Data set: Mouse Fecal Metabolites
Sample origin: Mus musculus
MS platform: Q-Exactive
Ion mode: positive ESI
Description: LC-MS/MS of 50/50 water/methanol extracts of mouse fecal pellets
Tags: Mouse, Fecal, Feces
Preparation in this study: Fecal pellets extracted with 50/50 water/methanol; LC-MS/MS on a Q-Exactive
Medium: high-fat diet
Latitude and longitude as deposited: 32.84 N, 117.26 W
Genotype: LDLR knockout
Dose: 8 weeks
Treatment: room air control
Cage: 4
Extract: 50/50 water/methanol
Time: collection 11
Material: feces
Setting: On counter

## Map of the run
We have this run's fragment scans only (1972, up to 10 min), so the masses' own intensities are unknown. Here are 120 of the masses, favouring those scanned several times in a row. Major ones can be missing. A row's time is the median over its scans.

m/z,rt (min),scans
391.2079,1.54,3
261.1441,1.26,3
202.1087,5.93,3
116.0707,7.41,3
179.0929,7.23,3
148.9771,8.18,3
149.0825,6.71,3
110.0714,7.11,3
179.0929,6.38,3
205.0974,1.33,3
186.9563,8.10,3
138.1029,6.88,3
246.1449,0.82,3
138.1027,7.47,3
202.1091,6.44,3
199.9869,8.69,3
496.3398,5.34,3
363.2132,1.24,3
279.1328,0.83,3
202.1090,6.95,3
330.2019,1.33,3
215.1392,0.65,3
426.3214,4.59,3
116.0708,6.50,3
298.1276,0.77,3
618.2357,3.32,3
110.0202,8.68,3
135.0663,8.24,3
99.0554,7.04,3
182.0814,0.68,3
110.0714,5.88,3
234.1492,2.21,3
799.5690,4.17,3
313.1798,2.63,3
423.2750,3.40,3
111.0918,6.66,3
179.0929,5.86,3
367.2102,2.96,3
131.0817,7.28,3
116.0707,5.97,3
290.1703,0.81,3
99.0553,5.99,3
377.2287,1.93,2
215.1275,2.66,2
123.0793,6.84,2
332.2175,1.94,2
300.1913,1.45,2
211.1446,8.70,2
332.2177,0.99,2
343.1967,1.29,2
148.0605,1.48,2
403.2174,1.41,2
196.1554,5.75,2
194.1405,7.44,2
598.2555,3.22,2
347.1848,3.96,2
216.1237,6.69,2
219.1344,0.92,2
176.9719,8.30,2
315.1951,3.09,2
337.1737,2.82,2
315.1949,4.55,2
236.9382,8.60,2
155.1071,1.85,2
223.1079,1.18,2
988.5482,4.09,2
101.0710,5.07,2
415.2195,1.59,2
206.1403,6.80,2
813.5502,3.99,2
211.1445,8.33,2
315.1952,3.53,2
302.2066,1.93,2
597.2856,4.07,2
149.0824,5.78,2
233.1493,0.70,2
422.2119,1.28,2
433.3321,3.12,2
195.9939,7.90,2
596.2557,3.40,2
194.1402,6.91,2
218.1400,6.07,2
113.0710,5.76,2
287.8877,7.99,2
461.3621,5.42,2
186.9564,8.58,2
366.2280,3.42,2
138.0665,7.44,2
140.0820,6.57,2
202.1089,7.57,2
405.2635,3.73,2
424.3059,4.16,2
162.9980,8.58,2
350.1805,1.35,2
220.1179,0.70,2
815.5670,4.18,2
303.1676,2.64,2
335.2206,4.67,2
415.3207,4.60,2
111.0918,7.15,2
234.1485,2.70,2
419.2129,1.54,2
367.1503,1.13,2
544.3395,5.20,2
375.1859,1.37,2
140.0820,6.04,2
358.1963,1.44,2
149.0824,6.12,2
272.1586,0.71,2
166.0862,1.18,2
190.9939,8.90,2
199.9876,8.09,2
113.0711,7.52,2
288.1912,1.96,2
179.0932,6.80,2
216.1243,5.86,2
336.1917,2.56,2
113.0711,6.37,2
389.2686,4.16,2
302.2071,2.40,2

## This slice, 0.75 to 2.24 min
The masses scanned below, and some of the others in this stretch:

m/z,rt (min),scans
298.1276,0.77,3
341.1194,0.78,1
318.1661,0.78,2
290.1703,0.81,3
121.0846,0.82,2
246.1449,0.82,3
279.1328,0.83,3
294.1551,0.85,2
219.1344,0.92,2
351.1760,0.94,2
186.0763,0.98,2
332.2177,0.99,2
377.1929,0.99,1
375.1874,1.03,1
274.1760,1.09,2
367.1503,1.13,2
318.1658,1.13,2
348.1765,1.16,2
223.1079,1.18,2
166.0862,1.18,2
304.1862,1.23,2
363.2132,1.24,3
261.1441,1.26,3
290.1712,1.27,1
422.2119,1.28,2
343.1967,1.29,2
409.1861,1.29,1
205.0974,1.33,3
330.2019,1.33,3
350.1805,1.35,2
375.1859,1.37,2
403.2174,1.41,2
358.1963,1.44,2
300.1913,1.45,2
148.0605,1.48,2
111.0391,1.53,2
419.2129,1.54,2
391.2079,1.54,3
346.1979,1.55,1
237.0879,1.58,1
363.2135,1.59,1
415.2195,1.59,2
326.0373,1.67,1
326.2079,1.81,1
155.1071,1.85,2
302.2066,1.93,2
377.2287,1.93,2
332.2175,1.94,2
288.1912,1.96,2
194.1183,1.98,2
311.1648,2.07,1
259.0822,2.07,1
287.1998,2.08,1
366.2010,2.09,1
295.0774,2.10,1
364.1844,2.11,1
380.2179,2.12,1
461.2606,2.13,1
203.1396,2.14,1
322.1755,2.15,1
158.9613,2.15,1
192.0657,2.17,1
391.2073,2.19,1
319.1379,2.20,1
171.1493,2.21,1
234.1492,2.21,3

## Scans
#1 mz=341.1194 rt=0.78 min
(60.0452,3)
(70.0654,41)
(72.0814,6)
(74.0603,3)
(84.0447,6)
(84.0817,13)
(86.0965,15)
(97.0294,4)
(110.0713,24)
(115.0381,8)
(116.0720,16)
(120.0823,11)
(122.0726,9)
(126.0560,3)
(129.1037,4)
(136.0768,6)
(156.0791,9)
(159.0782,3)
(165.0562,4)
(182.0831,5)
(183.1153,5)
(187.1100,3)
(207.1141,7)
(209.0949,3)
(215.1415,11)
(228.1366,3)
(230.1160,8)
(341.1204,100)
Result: Fragments with one fitting formula: 136.0768 C8H10NO+, 126.0560 C6H8NO2+, 97.0294 C5H5O2+, 86.0965 C5H12N+, 84.0817 C5H10N+, 84.0447 C4H6NO+, 74.0603 C3H8NO+, 72.0814 C4H10N+, 70.0654 C4H8N+, 60.0452 C2H6NO+. Possible markers: 86.0965 (leucine or isoleucine immonium), 84.0817 (lysine or pipecolate immonium), 84.0447 (glutamate or glutamine fragment).

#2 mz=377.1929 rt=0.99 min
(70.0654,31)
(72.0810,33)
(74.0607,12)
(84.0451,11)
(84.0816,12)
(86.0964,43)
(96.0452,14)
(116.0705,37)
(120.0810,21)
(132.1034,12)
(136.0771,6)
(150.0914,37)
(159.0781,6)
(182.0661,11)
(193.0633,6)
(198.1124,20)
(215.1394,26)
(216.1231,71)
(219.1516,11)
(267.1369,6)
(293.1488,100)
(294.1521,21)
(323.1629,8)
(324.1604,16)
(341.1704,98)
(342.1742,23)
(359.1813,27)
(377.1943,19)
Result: Ion C16H29N2O8+, likely [M+H]+ of C16H28N2O8; structure open. Likely class: Carboxylic acids and derivatives.
Peak formulas, by exact mass: 377.1943 C16H29N2O8+ (precursor); 359.1813 C16H27N2O7+ loss of H2O; 341.1704 C16H25N2O6+ loss of 2 H2O; 293.1488 C15H21N2O4+; 216.1231 C10H18NO4+; 215.1394 C10H19N2O3+; 198.1124 C10H16NO3+; 182.0661 C5H12NO6+; 150.0914 C9H12NO+; 120.0810 C8H10N+; 116.0705 C5H10NO2+; 96.0452 C5H6NO+; 86.0964 C5H12N+; 84.0816 C5H10N+; 84.0451 C4H6NO+; 74.0607 C3H8NO+; 72.0810 C4H10N+; 70.0654 C4H8N+

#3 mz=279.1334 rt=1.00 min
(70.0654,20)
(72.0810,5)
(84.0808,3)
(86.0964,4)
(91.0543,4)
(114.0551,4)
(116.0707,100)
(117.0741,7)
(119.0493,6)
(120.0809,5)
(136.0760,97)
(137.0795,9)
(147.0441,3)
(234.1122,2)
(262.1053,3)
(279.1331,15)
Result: [M+H]+ of tyrosyl-proline (C14H18N2O4); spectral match. NC(Cc1ccc(O)cc1)C(=O)N1CCCC1C(=O)O. Class: Organic acids and derivatives > Carboxylic acids and derivatives.
Peak formulas, by exact mass: 279.1331 C14H19N2O4+ (precursor); 234.1122 C13H16NO3+ loss of CH3NO; 147.0441 C9H7O2+; 136.0760 C8H10NO+ tyrosine immonium; 120.0809 C8H10N+ phenylalanine immonium; 119.0493 C8H7O+; 116.0707 C5H10NO2+ (*N1CCCC1C(=O)O); 114.0551 C5H8NO2+ (*N1CCCC1C(=O)O); 91.0543 C7H7+ benzyl/tropylium; 86.0964 C5H12N+; 84.0808 C5H10N+; 72.0810 C4H10N+; 70.0654 C4H8N+ pyrrolinium (proline/pyrrolidine immonium)

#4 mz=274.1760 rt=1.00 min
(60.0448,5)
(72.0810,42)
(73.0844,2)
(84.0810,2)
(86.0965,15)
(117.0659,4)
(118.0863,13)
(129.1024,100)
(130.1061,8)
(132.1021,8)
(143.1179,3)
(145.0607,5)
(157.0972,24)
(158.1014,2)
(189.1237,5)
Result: Ion C12H24N3O4+, likely [M+H]+ of C12H23N3O4; structure open.
Candidates for C12H23N3O4 [M+H]+, with the chance of each: 45% Gly-Val-Val, CC(C)C(NC(=O)C(NC(=O)CN)C(C)C)C(=O)O; 5% Val-Gly-Val, CC(C)C(N)C(=O)NCC(=O)NC(C(=O)O)C(C)C; 50% none of these
Peak formulas, by exact mass: 189.1237 C8H17N2O3+ loss of C4H7NO; 157.0972 C7H13N2O2+; 145.0607 C5H9N2O3+; 132.1021 C6H14NO2+; 129.1024 C6H13N2O+; 118.0863 C5H12NO2+; 117.0659 C4H9N2O2+; 86.0965 C5H12N+; 72.0810 C4H10N+; 60.0448 C2H6NO+

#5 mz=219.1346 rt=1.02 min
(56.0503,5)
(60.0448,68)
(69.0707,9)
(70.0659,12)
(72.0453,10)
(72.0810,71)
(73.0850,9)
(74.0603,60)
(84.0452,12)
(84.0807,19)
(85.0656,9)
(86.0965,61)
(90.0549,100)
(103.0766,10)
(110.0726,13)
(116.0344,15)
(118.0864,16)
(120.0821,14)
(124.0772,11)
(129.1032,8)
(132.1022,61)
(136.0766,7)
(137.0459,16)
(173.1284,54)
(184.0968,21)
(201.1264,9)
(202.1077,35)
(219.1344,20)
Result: Ion C9H19N2O4+, likely [M+H]+ of C9H18N2O4; structure open. Likely class: Carboxylic acids and derivatives.
Candidates for C9H18N2O4 [M+H]+, with the chance of each: 8% Ser-Ile, CCC(C)C(NC(=O)C(N)CO)C(=O)O; 5% Serylleucine, CC(C)CC(NC(=O)C(N)CO)C(=O)O; 87% none of these
Peak formulas, by exact mass: 219.1344 C9H19N2O4+ (precursor); 202.1077 C9H16NO4+ loss of NH3; 184.0968 C9H14NO3+ loss of H2O + NH3; 173.1284 C8H17N2O2+ loss of CH2O2; 136.0766 C8H10NO+; 132.1022 C6H14NO2+ loss of C3H5NO2; 129.1032 C6H13N2O+ loss of C3H6O3; 118.0864 C5H12NO2+; 116.0344 C4H6NO3+; 103.0766 C5H11O2+; 90.0549 C3H8NO2+; 86.0965 C5H12N+; 85.0656 C5H9O+; 84.0807 C5H10N+; 84.0452 C4H6NO+; 74.0603 C3H8NO+; 72.0810 C4H10N+; 72.0453 C3H6NO+; 70.0659 C4H8N+; 69.0707 C5H9+; 60.0448 C2H6NO+; 56.0503 C3H6N+

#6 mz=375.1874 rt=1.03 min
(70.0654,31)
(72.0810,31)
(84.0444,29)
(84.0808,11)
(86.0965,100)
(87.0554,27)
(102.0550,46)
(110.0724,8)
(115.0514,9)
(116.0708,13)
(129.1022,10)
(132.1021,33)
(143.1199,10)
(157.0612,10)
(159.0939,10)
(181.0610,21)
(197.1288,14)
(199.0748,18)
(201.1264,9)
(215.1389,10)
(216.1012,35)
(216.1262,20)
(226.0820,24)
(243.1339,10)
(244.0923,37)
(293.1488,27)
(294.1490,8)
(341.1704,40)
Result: Ion C15H27N4O7+, likely [M+H]+ of C15H26N4O7; structure open.
Peak formulas, by exact mass: 244.0923 C9H14N3O5+; 243.1339 C11H19N2O4+; 226.0820 C9H12N3O4+; 216.1262 C13H16N2O+•; 216.1012 C13H14NO2+; 215.1389 C10H19N2O3+; 199.0748 C13H11O2+; 197.1288 C10H17N2O2+; 181.0610 C8H9N2O3+; 157.0612 C6H9N2O3+; 132.1021 C6H14NO2+; 129.1022 C6H13N2O+; 116.0708 C5H10NO2+; 115.0514 C4H7N2O2+; 102.0550 C4H8NO2+; 87.0554 C3H7N2O+; 86.0965 C5H12N+; 84.0808 C5H10N+; 84.0444 C4H6NO+; 72.0810 C4H10N+; 70.0654 C4H8N+

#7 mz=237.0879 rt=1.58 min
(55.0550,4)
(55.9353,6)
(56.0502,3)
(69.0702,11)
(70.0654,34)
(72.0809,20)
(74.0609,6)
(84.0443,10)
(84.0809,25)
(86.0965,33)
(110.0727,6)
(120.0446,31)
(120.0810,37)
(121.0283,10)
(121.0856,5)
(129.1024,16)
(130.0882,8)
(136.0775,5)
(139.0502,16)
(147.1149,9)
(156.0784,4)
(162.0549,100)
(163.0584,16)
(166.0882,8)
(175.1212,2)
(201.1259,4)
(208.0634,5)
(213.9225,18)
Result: [M+H]+ of C11H12N2O4, probably 2-[(4-acetamidobenzoyl)amino]acetic acid, CC(=O)Nc1ccc(C(=O)NCC(=O)O)cc1. Likely class: Benzene and substituted derivatives.
Candidates for C11H12N2O4 [M+H]+, with the chance of each: 70% 2-[(4-acetamidobenzoyl)amino]acetic acid, CC(=O)Nc1ccc(C(=O)NCC(=O)O)cc1; 30% none of these
Peak formulas, by exact mass: 162.0549 C9H8NO2+ (*C(=O)c1ccc(NC(C)=O)cc1); 139.0502 C6H7N2O2+ loss of C5H6O2; 121.0283 C7H5O2+; 120.0810 C8H10N+; 120.0446 C7H6NO+; 84.0809 C5H10N+; 84.0443 C4H6NO+; 74.0609 C3H8NO+; 70.0654 C4H8N+; 69.0702 C5H9+; 55.0550 C4H7+

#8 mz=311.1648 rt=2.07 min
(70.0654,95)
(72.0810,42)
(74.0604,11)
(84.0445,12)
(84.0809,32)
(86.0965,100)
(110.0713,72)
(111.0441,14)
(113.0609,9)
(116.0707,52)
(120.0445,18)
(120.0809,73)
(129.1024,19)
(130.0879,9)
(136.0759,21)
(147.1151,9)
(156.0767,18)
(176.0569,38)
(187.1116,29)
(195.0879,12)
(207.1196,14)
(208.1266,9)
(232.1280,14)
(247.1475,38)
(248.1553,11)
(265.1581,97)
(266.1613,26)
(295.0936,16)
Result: Mass differences fit CH2O2 to 265.1581, CH2O2 + H2O to 247.1475. Fragments with one fitting formula: 120.0809 C8H10N+, 116.0707 C5H10NO2+, 113.0609 C6H9O2+, 86.0965 C5H12N+, 84.0809 C5H10N+, 84.0445 C4H6NO+, 74.0604 C3H8NO+, 72.0810 C4H10N+, 70.0654 C4H8N+. Possible markers: 120.0809 (phenylalanine immonium), 86.0965 (leucine or isoleucine immonium), 84.0809 (lysine or pipecolate immonium).

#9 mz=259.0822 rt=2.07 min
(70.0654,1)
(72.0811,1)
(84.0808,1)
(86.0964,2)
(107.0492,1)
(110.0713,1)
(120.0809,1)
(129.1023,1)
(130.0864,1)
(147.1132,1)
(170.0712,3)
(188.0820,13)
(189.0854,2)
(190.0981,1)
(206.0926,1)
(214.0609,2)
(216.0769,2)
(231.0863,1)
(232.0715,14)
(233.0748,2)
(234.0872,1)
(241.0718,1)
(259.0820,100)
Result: Ion C12H11N4O3+, likely [M+H]+ of C12H10N4O3; structure open. Likely class: Pteridines and derivatives.
Candidates for C12H10N4O3 [M+H]+, with the chance of each: 17% 11-hydroxylumichrome, Cc1cc2nc3[nH]c(=O)[nH]c(=O)c3nc2cc1CO; 4% 8-methoxy-7-methyl-1H-benzo[g]pteridine-2,4-dione, COc1cc2nc3[nH]c(=O)[nH]c(=O)c3nc2cc1C; 3% 8-(hydroxymethyl)-7-methyl-1H-benzo[g]pteridine-2,4-dione, Cc1cc2nc3c(=O)[nH]c(=O)nc-3[nH]c2cc1CO (in silico); 76% none of these
Peak formulas, by exact mass: 259.0820 C12H11N4O3+ (precursor); 241.0718 C12H9N4O2+ loss of H2O; 232.0715 C11H10N3O3+ loss of HCN; 216.0769 C11H10N3O2+ loss of HNCO; 214.0609 C11H8N3O2+ loss of CH3NO; 188.0820 C10H10N3O+ loss of C2HNO2; 170.0712 C10H8N3+ loss of C2H3NO3

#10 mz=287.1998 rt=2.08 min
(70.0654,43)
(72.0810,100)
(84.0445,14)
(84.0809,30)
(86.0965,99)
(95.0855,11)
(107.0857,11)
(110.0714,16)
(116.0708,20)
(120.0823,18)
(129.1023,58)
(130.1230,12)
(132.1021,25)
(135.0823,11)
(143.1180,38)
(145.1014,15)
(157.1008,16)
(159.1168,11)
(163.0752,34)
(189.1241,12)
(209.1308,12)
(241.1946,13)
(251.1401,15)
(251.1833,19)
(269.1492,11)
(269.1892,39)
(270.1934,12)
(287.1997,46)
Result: Mass differences fit H2O to 269.1892, CH2O2 to 241.1946. Fragments with one fitting formula: 159.1168 C12H15+, 157.1008 C12H13+, 145.1014 C11H13+, 107.0857 C8H11+, 95.0855 C7H11+, 86.0965 C5H12N+, 84.0809 C5H10N+, 84.0445 C4H6NO+, 72.0810 C4H10N+, 70.0654 C4H8N+. Possible markers: 86.0965 (leucine or isoleucine immonium), 84.0809 (lysine or pipecolate immonium), 70.0654 (proline immonium).

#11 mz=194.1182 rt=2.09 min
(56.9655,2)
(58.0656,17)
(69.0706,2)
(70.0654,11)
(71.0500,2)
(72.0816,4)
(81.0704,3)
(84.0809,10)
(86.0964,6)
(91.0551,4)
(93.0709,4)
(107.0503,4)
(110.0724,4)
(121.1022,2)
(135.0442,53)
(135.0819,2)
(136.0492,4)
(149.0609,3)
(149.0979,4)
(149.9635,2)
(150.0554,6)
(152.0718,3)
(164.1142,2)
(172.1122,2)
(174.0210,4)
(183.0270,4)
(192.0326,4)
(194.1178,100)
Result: Ion C11H16NO2+, likely [M+H]+ of C11H15NO2; structure open.
Candidates for C11H17NO3 [M+H-H2O]+, with the chance of each: 15% isoproterenol, CC(C)NCC(O)c1ccc(O)c(O)c1; 85% none of these
Peak formulas, by exact mass: 194.1178 C11H16NO2+ (precursor); 152.0718 C8H10NO2+ loss of C3H6; 150.0554 C8H8NO2+ loss of C3H8; 149.0609 C9H9O2+ loss of C2H7N; 135.0442 C8H7O2+ loss of C3H9N; 107.0503 C7H7O+ loss of C4H9NO; 93.0709 C7H9+; 91.0551 C7H7+; 86.0964 C5H12N+; 84.0809 C5H10N+; 81.0704 C6H9+; 72.0816 C4H10N+; 70.0654 C4H8N+; 58.0656 C3H8N+

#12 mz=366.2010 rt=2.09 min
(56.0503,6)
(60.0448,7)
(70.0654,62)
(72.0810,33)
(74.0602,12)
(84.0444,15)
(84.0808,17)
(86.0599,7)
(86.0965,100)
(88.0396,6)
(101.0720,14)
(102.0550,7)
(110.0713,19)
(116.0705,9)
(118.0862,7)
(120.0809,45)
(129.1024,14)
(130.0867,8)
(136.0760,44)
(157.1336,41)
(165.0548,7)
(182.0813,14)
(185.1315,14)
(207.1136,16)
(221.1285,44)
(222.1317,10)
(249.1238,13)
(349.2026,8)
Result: [M+H]+ of C18H27N3O5; a weak lead is Leu-Ala-Tyr, CC(C)CC(N)C(=O)NC(C)C(=O)NC(Cc1ccc(O)cc1)C(=O)O or something close to it. Likely class: Polypeptides.
Peak formulas, by exact mass: 249.1238 C13H17N2O3+; 221.1285 C12H17N2O2+; 207.1136 C11H15N2O2+; 185.1315 C14H17+; 182.0813 C9H12NO3+; 165.0548 C9H9O3+; 157.1336 C8H17N2O+; 136.0760 C8H10NO+; 130.0867 C6H12NO2+; 129.1024 C6H13N2O+; 120.0809 C8H10N+; 118.0862 C5H12NO2+; 116.0705 C5H10NO2+; 110.0713 C5H8N3+; 102.0550 C4H8NO2+; 101.0720 C4H9N2O+; 88.0396 C3H6NO2+; 86.0965 C5H12N+; 86.0599 C4H8NO+; 84.0808 C5H10N+; 84.0444 C4H6NO+; 74.0602 C3H8NO+; 72.0810 C4H10N+; 70.0654 C4H8N+; 60.0448 C2H6NO+; 56.0503 C3H6N+

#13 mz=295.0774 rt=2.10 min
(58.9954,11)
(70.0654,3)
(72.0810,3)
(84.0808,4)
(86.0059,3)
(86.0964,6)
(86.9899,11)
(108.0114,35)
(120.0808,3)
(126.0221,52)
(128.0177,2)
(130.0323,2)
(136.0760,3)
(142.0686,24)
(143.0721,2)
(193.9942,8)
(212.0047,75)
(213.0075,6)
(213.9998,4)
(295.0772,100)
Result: Ion C10H19N2O4S2+, likely [M+H]+ of C10H18N2O4S2; structure open. Likely class: Carboxylic acids and derivatives.
Candidates for C10H18N2O4S2 [M+H]+, with the chance of each: 48% CCC(C)C1=NC(C(=O)NCCS(=O)(=O)O)CS1; 52% none of these
Peak formulas, by exact mass: 295.0772 C10H19N2O4S2+ (precursor); 213.9998 C8H8NO2S2+; 212.0047 C5H10NO4S2+ loss of C5H9N; 193.9942 C5H8NO3S2+; 142.0686 C7H12NS+; 126.0221 C2H8NO3S+; 108.0114 C2H6NO2S+; 86.9899 C3H3OS+; 86.0964 C5H12N+; 84.0808 C5H10N+; 58.9954 C2H3S+

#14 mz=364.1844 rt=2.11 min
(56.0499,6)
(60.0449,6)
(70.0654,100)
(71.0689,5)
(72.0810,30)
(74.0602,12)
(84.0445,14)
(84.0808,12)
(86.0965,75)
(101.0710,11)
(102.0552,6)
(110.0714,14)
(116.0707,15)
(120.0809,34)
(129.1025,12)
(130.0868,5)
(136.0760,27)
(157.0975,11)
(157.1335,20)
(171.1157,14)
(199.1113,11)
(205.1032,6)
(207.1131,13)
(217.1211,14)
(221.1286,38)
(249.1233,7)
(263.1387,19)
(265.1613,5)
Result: Tentative composition C18H26N3O5+. A better scan would help confirm this.
Candidates for C18H25N3O5 [M+H]+, with the chance of each: 39% Thr-Pro-Phe, CC(O)C(N)C(=O)N1CCCC1C(=O)NC(Cc1ccccc1)C(=O)O; 61% none of these
Peak formulas, by exact mass: 263.1387 C14H19N2O3+; 249.1233 C13H17N2O3+; 221.1286 C12H17N2O2+; 207.1131 C11H15N2O2+; 199.1113 C14H15O+; 157.1335 C8H17N2O+; 157.0975 C7H13N2O2+; 136.0760 C8H10NO+; 130.0868 C6H12NO2+; 129.1025 C6H13N2O+; 120.0809 C8H10N+; 116.0707 C5H10NO2+; 110.0714 C5H8N3+; 102.0552 C4H8NO2+; 101.0710 C4H9N2O+; 86.0965 C5H12N+; 84.0808 C5H10N+; 84.0445 C4H6NO+; 74.0602 C3H8NO+; 72.0810 C4H10N+; 70.0654 C4H8N+; 60.0449 C2H6NO+; 56.0499 C3H6N+

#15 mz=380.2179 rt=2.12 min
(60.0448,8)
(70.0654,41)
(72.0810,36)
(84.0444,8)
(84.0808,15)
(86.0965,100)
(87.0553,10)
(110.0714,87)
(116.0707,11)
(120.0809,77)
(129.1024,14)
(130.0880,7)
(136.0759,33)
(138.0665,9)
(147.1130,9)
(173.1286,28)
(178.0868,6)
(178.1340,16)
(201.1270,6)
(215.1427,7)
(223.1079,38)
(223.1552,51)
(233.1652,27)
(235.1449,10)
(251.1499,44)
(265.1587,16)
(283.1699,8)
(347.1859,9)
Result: Ion C19H30N3O5+, likely [M+H]+ of C19H29N3O5; structure open.
Candidates for C19H29N3O5 [M+H]+, with the chance of each: 11% Ile-Phe-Thr, CCC(C)C(N)C(=O)NC(Cc1ccccc1)C(=O)NC(C(=O)O)C(C)O; 10% Leu-Phe-Thr, CC(C)CC(N)C(=O)NC(Cc1ccccc1)C(=O)NC(C(=O)O)C(C)O; 79% none of these
Peak formulas, by exact mass: 265.1587 C17H19N3+•; 235.1449 C13H19N2O2+; 233.1652 C14H21N2O+; 223.1552 C10H23O5+; 223.1079 C11H15N2O3+; 215.1427 C15H19O+; 201.1270 C14H17O+; 178.1340 C10H16N3+; 178.0868 C10H12NO2+; 173.1286 C8H17N2O2+; 147.1130 C6H15N2O2+; 138.0665 C6H8N3O+; 136.0759 C8H10NO+; 129.1024 C6H13N2O+; 120.0809 C8H10N+; 116.0707 C5H10NO2+; 110.0714 C5H8N3+; 87.0553 C3H7N2O+; 86.0965 C5H12N+; 84.0808 C5H10N+; 84.0444 C4H6NO+; 72.0810 C4H10N+; 70.0654 C4H8N+; 60.0448 C2H6NO+

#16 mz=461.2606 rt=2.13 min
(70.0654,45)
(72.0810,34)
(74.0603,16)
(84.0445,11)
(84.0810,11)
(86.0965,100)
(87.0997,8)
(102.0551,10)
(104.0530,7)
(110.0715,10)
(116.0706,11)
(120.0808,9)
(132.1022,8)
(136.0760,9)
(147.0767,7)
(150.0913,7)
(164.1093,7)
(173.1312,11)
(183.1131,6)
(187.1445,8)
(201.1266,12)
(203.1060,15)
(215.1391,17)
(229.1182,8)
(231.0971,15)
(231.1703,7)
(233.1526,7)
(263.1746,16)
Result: Ion C20H37N4O8+, likely [M+H]+ of C20H36N4O8; structure open. A better scan would help confirm this.
Peak formulas, by exact mass: 263.1746 C15H23N2O2+; 231.1703 C11H23N2O3+; 231.0971 C9H15N2O5+; 229.1182 C10H17N2O4+; 215.1391 C10H19N2O3+; 203.1060 C13H15O2+; 201.1266 C14H17O+; 187.1445 C9H19N2O2+; 183.1131 C9H15N2O2+; 150.0913 C9H12NO+; 147.0767 C5H11N2O3+; 136.0760 C8H10NO+; 132.1022 C6H14NO2+; 120.0808 C8H10N+; 116.0706 C5H10NO2+; 110.0715 C5H8N3+; 102.0551 C4H8NO2+; 86.0965 C5H12N+; 84.0810 C5H10N+; 84.0445 C4H6NO+; 74.0603 C3H8NO+; 72.0810 C4H10N+; 70.0654 C4H8N+

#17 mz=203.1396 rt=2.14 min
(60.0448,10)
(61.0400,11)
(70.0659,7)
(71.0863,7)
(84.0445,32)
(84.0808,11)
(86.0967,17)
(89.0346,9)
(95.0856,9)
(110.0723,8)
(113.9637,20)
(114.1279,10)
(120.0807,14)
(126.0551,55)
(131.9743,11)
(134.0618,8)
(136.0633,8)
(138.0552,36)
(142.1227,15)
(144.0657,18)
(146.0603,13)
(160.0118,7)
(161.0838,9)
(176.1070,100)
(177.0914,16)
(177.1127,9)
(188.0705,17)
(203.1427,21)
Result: Tentative composition C9H19N2O3+. Some main peaks are unassigned, so the spectrum may be mixed.

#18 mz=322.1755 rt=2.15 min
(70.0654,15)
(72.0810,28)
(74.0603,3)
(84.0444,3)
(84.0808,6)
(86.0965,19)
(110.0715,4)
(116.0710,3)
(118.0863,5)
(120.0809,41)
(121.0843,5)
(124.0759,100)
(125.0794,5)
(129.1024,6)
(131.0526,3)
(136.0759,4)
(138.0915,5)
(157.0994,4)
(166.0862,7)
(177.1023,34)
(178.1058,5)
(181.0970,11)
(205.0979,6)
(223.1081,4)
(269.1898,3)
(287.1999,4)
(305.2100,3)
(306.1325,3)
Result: Ion C16H24N3O4+, likely [M+H]+ of C16H23N3O4; structure open. A better scan would help confirm this.
Peak formulas, by exact mass: 223.1081 C11H15N2O3+ loss of C5H9NO; 205.0979 C11H13N2O2+; 181.0970 C9H13N2O2+; 177.1023 C10H13N2O+; 166.0862 C9H12NO2+; 138.0915 C8H12NO+; 129.1024 C6H13N2O+; 124.0759 C7H10NO+; 120.0809 C8H10N+; 118.0863 C5H12NO2+; 110.0715 C5H8N3+; 86.0965 C5H12N+; 84.0808 C5H10N+; 72.0810 C4H10N+; 70.0654 C4H8N+

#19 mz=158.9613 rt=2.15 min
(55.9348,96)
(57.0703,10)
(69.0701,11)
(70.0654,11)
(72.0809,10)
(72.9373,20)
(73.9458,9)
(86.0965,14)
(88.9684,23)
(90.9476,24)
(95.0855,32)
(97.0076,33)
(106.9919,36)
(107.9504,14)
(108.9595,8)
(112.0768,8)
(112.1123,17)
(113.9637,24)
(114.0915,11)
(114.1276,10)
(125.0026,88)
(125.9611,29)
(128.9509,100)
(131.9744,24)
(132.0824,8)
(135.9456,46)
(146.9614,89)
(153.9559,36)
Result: Likely salt cluster ion.

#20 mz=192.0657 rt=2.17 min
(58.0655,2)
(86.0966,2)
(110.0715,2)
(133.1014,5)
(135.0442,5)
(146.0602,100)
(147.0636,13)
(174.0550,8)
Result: [M+H]+ of C10H9NO3; best candidate, uncertain: 5-hydroxyindole-3-acetic acid, O=C(O)Cc1c[nH]c2ccc(O)cc12. Likely class: Indoles and derivatives.
Candidates for C10H9NO3 [M+H]+, with the chance of each: 55% 5-hydroxyindole-3-acetic acid, O=C(O)Cc1c[nH]c2ccc(O)cc12; 7% (2-oxo-2,3-dihydro-1H-indol-3-yl)acetic acid, O=C(O)CC1C(O)=Nc2ccccc21; 38% none of these
Peak formulas, by exact mass: 174.0550 C10H8NO2+ loss of H2O; 146.0602 C9H8NO+ loss of CH2O2; 135.0442 C8H7O2+ loss of C2H3NO

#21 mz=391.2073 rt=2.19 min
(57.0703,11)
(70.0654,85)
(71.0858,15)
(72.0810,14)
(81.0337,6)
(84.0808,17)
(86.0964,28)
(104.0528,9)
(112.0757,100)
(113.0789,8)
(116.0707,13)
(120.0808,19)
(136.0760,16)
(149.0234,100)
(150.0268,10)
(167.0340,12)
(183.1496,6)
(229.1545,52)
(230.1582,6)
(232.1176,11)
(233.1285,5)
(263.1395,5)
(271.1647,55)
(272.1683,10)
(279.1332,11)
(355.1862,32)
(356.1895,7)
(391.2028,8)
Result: Ion C17H31N2O8+, likely [M+H]+ of C17H30N2O8; structure open. Likely class: Carboxylic acids and derivatives.
Peak formulas, by exact mass: 355.1862 C17H27N2O6+ loss of 2 H2O; 279.1332 C14H19N2O4+; 271.1647 C13H23N2O4+; 263.1395 C14H19N2O3+; 232.1176 C10H18NO5+; 229.1545 C11H21N2O3+; 183.1496 C10H19N2O+; 167.0340 C8H7O4+; 149.0234 C8H5O3+; 136.0760 C8H10NO+; 120.0808 C8H10N+; 116.0707 C5H10NO2+; 112.0757 C6H10NO+; 86.0964 C5H12N+; 84.0808 C5H10N+; 81.0337 C5H5O+; 72.0810 C4H10N+; 71.0858 C5H11+; 70.0654 C4H8N+; 57.0703 C4H9+

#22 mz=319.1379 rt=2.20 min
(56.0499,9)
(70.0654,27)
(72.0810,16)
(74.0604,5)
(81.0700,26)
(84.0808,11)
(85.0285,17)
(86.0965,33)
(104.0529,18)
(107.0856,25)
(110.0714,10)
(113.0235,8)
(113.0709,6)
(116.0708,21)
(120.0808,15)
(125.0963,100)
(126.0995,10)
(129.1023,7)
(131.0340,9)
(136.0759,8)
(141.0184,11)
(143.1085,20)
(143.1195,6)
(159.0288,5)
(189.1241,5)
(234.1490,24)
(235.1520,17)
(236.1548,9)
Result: Fragments with one fitting formula: 120.0808 C8H10N+, 116.0708 C5H10NO2+, 113.0709 C5H9N2O+, 113.0235 C5H5O3+, 107.0856 C8H11+, 86.0965 C5H12N+, 85.0285 C4H5O2+, 84.0808 C5H10N+, 81.0700 C6H9+, 74.0604 C3H8NO+, 72.0810 C4H10N+, 70.0654 C4H8N+, 56.0499 C3H6N+. Possible markers: 86.0965 (leucine or isoleucine immonium), 70.0654 (proline immonium).

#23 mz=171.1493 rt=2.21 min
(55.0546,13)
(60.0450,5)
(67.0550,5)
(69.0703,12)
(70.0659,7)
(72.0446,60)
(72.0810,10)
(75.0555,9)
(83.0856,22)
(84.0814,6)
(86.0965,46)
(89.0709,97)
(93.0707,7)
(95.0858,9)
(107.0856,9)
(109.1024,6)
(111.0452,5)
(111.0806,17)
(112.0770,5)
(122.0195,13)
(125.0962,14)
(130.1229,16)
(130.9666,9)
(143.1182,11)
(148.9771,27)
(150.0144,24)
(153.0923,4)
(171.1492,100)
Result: [M+H]+ of C9H18N2O; best candidate, uncertain: 3-Cyclohexyl-1,1-dimethylurea, CN(C)C(=O)NC1CCCCC1.
Candidates for C9H18N2O [M+H]+, with the chance of each: 59% 3-Cyclohexyl-1,1-dimethylurea, CN(C)C(=O)NC1CCCCC1; 41% none of these
Peak formulas, by exact mass: 171.1492 C9H19N2O+ (precursor); 143.1182 C7H15N2O+ loss of C2H4; 130.1229 C7H16NO+ loss of C2H3N; 125.0962 C8H13O+ loss of CH6N2; 111.0806 C7H11O+ loss of C2H8N2; 107.0856 C8H11+; 95.0858 C7H11+ loss of C2H8N2O; 93.0707 C7H9+; 89.0709 C3H9N2O+ loss of C6H10; 86.0965 C5H12N+ loss of C4H7NO; 84.0814 C5H10N+ loss of C4H9NO; 83.0856 C6H11+ loss of C3H8N2O; 75.0555 C2H7N2O+ loss of C7H12; 72.0810 C4H10N+ loss of C5H9NO; 72.0446 C3H6NO+ loss of C6H13N; 70.0659 C4H8N+; 69.0703 C5H9+; 67.0550 C5H7+; 60.0450 C2H6NO+; 55.0546 C4H7+

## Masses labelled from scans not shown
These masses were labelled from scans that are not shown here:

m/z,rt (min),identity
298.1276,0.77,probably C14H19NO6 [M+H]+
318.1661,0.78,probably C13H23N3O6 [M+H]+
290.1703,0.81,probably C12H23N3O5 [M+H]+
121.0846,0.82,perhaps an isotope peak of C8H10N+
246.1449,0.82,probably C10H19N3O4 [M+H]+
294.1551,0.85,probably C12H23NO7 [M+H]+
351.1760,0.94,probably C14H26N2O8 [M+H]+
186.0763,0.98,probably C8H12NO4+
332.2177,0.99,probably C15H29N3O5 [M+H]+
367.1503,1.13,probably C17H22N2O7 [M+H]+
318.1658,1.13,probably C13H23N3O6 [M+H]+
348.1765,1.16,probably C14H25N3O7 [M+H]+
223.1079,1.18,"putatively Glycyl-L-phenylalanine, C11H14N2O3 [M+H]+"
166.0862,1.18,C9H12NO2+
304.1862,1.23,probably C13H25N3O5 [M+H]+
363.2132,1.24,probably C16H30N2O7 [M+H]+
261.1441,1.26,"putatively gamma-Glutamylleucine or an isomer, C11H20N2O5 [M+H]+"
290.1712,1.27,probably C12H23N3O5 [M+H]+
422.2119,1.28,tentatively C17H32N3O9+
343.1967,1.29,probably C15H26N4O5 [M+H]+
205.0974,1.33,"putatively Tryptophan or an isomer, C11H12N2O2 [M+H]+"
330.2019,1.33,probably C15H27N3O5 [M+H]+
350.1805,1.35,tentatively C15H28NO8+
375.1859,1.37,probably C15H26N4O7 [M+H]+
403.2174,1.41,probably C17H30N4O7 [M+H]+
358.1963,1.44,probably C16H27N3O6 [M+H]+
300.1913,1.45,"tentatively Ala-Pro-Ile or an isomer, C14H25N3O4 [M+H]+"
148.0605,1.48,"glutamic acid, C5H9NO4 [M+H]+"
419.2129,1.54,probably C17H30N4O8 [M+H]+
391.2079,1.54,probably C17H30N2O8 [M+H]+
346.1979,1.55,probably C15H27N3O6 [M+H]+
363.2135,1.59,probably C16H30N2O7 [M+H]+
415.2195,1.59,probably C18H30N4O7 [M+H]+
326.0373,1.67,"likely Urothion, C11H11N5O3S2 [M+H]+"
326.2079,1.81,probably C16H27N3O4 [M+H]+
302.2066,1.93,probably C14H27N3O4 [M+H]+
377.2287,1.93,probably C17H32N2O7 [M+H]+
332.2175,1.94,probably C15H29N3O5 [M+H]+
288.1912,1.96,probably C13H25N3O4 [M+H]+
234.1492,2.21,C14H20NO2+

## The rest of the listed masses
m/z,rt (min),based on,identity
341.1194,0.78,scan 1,no label
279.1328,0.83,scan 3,"putatively tyrosyl-proline, C14H18N2O4 [M+H]+"
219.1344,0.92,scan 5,probably C9H18N2O4 [M+H]+
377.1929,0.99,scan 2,probably C16H28N2O8 [M+H]+
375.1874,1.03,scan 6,probably C15H26N4O7 [M+H]+
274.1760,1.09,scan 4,probably C12H23N3O4 [M+H]+
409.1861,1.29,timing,probably [2M+H]+ of the molecule that gives 205.0974 (putatively Tryptophan or an isomer)
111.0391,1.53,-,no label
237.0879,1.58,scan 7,"likely 2-[(4-acetamidobenzoyl)amino]acetic acid, C11H12N2O4 [M+H]+"
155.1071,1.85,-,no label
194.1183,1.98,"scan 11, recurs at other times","probably C11H15NO2 [M+H]+ (perhaps background, or a peak's tail)"
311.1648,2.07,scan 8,no label
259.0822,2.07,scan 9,probably C12H10N4O3 [M+H]+
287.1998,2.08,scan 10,no label
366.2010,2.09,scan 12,"tentatively Leu-Ala-Tyr or an isomer, C18H27N3O5 [M+H]+"
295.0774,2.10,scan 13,probably C10H18N2O4S2 [M+H]+
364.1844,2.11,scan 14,tentatively C18H26N3O5+
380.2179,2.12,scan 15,probably C19H29N3O5 [M+H]+
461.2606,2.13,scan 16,probably C20H36N4O8 [M+H]+
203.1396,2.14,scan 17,tentatively C9H19N2O3+ (the spectrum may be mixed)
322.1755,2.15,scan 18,probably C16H23N3O4 [M+H]+
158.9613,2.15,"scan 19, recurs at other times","probably a salt cluster ion (perhaps background, or a peak's tail)"
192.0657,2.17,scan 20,"tentatively 5-hydroxyindole-3-acetic acid, C10H9NO3 [M+H]+"
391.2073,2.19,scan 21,probably C17H30N2O8 [M+H]+
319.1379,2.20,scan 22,no label
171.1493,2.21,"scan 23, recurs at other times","tentatively 3-Cyclohexyl-1,1-dimethylurea, C9H18N2O [M+H]+ (perhaps background, or a peak's tail)"

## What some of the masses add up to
- At 1.33 min, 2 masses probably come from one molecule, putatively Tryptophan or an isomer (C11H12N2O2): 205.0974 [M+H]+ and 409.1861 [2M+H]+.